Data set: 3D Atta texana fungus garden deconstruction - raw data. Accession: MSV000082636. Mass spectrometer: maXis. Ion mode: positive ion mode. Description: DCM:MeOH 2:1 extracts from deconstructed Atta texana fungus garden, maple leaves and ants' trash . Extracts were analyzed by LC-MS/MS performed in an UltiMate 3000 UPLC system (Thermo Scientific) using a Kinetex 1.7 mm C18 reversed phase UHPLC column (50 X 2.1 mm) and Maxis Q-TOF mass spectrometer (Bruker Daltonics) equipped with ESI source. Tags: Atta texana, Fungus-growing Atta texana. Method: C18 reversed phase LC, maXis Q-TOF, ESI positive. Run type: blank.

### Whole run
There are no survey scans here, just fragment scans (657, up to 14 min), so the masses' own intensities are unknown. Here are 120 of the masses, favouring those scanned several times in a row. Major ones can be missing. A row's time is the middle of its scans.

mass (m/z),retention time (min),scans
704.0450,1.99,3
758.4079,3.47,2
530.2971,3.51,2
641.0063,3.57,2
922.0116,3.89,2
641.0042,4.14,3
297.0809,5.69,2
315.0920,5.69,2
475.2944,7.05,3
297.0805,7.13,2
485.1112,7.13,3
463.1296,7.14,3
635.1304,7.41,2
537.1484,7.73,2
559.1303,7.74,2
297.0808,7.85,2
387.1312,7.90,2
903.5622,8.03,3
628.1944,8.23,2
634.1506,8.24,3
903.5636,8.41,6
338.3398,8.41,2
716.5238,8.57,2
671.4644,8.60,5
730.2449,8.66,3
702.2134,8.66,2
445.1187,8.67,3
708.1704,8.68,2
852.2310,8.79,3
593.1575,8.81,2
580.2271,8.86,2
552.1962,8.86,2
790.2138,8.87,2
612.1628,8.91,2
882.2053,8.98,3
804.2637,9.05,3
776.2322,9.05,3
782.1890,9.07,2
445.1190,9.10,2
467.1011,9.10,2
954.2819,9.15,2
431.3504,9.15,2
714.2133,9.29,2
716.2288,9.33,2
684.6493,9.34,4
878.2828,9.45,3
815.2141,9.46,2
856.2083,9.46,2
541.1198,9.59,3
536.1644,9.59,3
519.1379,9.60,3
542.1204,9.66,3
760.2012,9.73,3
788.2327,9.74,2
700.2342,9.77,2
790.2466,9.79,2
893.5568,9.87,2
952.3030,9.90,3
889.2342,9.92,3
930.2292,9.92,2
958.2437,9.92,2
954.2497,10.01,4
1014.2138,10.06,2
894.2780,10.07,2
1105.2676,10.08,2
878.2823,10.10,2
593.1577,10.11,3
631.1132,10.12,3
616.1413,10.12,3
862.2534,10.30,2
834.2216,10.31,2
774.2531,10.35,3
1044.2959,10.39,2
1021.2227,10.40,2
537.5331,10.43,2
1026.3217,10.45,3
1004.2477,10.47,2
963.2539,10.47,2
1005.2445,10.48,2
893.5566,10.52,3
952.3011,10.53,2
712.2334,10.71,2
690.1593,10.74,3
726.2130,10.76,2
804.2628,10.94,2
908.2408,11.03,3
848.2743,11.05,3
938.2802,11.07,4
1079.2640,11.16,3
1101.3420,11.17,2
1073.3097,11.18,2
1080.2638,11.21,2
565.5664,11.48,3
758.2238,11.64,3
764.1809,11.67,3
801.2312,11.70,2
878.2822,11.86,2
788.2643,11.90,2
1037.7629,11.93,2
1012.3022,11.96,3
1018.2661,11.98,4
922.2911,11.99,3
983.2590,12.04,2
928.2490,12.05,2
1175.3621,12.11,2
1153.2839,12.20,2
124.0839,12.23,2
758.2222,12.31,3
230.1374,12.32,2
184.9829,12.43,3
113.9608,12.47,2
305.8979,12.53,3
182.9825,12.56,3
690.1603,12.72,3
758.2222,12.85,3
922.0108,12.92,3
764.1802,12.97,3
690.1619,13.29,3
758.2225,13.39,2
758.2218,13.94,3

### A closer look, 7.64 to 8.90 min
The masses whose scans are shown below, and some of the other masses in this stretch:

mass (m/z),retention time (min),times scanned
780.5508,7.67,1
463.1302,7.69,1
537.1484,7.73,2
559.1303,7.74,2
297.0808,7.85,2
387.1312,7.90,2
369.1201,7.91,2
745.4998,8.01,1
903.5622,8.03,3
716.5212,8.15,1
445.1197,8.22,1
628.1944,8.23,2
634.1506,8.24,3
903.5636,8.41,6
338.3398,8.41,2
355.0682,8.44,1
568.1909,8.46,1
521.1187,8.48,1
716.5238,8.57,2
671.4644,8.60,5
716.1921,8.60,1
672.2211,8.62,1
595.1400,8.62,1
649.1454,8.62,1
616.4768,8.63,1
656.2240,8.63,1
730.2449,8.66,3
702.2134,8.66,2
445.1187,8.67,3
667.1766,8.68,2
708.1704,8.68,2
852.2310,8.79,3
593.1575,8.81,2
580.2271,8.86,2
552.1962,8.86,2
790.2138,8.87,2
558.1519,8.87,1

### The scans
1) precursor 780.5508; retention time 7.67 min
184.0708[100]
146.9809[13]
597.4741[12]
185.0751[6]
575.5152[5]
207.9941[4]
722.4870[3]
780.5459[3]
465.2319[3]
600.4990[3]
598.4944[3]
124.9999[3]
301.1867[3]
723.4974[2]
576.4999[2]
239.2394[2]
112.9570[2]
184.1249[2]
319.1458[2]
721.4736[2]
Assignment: Ion formula probably C42H80NNaO8P+. Likely class: Glycerophospholipids.
Peak formulas, by exact mass: 780.5459 = precursor; 146.9809 = C2H5NaO4P+

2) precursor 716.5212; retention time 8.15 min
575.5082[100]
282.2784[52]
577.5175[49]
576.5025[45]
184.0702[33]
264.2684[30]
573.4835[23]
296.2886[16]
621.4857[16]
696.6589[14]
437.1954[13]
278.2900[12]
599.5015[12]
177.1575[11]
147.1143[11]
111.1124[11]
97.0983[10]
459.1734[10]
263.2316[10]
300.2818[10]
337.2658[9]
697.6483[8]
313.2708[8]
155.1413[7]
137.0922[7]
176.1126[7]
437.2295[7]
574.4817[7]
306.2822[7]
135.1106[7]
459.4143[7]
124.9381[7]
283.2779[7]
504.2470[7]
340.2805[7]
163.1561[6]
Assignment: Ion formula C39H75NO8P+; adduct and structure open.

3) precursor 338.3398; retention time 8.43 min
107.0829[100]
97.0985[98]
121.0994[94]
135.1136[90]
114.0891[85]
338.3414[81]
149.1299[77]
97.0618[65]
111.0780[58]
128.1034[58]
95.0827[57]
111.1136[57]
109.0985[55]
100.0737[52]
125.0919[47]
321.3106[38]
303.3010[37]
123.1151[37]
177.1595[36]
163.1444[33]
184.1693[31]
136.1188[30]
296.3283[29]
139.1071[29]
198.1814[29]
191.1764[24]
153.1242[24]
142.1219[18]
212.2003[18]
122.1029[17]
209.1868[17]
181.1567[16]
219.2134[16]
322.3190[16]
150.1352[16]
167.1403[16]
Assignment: Ion formula probably C22H44NO+. This scan alone may not settle the call. Much of the strong signal is not assigned to this ion.

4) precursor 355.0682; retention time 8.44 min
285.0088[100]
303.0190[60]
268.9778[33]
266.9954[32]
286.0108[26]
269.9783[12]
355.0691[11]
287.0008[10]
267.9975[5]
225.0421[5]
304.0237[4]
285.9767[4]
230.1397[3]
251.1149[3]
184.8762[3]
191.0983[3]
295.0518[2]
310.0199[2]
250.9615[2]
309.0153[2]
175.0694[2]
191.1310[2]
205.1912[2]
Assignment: Reads as siloxane background ion.

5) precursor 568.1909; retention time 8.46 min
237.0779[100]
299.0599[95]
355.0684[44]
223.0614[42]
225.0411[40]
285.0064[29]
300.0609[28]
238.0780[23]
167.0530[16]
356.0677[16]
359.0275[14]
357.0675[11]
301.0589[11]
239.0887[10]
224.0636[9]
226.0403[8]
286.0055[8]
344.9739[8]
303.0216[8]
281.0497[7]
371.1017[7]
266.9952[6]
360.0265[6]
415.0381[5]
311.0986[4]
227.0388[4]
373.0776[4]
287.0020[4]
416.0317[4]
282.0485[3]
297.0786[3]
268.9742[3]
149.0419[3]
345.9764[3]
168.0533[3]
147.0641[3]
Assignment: Reads as siloxane background ion.

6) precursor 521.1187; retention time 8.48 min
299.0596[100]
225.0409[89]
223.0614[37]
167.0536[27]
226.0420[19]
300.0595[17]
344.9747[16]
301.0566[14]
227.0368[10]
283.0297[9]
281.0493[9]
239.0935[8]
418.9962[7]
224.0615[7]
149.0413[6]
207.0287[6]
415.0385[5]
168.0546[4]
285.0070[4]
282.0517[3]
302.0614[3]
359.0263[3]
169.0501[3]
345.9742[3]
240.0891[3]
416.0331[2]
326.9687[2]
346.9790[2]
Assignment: Reads as siloxane background ion.

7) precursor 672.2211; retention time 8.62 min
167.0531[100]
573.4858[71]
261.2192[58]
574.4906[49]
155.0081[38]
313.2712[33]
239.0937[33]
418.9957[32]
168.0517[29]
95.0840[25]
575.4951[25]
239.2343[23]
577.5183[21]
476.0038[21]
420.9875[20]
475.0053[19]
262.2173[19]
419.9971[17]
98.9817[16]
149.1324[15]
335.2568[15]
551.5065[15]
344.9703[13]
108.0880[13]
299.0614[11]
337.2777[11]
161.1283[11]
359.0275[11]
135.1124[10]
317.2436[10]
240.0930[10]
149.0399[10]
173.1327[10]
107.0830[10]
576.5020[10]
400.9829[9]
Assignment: Low-mass fragments fit 173.1327 C13H17+, 161.1283 C7H17N2O2+, 149.1324 C11H17+, 135.1124 C5H15N2O2+. Formula: undetermined. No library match.

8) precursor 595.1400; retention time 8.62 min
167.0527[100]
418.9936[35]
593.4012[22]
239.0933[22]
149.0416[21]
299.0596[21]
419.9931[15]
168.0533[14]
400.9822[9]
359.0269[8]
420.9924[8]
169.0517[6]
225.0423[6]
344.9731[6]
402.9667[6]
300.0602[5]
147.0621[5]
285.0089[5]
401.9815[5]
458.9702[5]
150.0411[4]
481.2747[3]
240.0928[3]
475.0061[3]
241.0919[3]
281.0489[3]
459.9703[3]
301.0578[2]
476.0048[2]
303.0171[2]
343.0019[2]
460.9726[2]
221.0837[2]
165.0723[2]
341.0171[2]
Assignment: Reads as siloxane background ion.

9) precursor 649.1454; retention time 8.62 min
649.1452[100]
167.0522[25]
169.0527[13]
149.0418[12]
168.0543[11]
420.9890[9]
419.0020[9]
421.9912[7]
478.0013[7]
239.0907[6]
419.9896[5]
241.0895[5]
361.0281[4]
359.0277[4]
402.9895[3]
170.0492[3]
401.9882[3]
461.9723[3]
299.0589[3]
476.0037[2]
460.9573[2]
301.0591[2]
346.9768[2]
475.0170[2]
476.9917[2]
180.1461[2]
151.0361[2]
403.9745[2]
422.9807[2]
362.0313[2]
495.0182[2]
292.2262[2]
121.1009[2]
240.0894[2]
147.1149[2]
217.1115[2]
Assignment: Reads as siloxane background ion. This scan alone may not settle the call.

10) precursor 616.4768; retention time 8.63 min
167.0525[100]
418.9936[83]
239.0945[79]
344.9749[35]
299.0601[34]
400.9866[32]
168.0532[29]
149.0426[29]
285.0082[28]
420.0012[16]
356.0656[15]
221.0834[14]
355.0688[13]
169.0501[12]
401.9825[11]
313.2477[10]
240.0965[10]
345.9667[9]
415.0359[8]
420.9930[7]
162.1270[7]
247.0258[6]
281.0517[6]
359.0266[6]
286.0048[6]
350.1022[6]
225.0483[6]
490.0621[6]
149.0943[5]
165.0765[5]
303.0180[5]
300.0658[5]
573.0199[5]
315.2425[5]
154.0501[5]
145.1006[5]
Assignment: Reads as siloxane background ion.

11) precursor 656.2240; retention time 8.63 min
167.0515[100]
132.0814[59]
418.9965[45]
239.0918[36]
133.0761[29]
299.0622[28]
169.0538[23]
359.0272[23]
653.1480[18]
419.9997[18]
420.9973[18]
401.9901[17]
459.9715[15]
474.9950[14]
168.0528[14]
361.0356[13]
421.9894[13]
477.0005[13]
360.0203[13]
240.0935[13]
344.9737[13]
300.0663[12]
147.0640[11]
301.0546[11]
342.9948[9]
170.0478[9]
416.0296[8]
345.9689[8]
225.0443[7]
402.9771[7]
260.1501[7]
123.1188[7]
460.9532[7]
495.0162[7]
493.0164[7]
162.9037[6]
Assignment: Low-mass fragments fit 133.0761 C8H9N2+, 132.0814 C9H10N+. Formula: undetermined. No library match.

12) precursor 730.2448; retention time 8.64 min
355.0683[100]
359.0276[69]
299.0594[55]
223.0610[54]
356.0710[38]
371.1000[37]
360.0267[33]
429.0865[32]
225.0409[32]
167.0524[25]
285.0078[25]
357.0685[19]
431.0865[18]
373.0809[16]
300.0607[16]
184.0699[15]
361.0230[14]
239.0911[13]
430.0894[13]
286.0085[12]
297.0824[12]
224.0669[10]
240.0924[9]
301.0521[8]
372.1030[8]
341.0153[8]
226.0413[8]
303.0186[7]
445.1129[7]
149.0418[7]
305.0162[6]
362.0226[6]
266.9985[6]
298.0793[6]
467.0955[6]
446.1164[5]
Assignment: Reads as siloxane background ion.

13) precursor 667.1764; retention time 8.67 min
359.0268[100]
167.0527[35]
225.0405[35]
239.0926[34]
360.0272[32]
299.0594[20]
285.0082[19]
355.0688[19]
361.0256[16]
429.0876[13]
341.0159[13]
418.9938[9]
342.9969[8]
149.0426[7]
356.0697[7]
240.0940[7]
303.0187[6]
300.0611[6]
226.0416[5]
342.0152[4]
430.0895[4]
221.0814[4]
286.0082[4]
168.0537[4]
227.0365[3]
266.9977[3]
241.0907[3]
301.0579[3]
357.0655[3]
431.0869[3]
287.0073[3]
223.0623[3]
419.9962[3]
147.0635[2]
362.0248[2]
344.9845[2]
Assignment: Reads as siloxane background ion.

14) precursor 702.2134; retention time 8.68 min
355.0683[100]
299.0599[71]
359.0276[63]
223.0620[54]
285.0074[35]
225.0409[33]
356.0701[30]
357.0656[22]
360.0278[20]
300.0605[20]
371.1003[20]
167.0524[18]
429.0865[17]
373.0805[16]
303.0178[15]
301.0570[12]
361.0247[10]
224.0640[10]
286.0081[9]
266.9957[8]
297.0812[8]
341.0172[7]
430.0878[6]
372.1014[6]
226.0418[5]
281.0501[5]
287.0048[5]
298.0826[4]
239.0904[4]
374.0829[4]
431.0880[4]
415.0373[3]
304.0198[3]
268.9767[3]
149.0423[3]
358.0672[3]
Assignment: Reads as siloxane background ion.

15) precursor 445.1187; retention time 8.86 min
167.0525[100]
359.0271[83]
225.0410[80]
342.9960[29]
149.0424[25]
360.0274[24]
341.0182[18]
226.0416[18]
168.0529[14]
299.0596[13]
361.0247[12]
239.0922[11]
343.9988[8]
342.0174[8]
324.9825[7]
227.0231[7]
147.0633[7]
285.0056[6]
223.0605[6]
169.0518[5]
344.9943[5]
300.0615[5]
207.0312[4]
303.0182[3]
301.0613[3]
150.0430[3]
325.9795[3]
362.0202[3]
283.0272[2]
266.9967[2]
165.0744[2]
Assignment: Reads as siloxane background ion.

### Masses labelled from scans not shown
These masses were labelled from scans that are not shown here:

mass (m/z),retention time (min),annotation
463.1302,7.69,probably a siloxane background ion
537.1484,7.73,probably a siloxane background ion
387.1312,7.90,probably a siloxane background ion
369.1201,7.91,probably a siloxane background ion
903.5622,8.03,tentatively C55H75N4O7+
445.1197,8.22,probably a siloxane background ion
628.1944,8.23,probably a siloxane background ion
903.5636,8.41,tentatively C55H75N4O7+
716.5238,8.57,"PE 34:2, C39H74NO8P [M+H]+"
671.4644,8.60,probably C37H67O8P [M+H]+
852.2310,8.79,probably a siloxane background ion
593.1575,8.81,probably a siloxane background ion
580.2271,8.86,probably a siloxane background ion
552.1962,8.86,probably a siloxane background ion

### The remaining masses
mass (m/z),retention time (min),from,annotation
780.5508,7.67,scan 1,tentatively C42H80NNaO8P+
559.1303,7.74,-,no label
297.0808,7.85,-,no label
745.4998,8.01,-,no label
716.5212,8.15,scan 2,probably C39H75NO8P+
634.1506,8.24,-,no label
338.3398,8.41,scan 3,tentatively C22H44NO+ (the spectrum may be mixed)
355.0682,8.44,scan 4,probably a siloxane background ion
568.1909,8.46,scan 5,probably a siloxane background ion
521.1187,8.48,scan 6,probably a siloxane background ion
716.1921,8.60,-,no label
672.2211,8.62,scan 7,no label
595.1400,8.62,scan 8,probably a siloxane background ion
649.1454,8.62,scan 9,probably a siloxane background ion
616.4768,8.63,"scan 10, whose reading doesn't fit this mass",no label
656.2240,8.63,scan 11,no label
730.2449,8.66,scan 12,probably a siloxane background ion
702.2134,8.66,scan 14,probably a siloxane background ion
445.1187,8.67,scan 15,probably a siloxane background ion
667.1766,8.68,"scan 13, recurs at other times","probably a siloxane background ion (perhaps background, or a peak's tail)"
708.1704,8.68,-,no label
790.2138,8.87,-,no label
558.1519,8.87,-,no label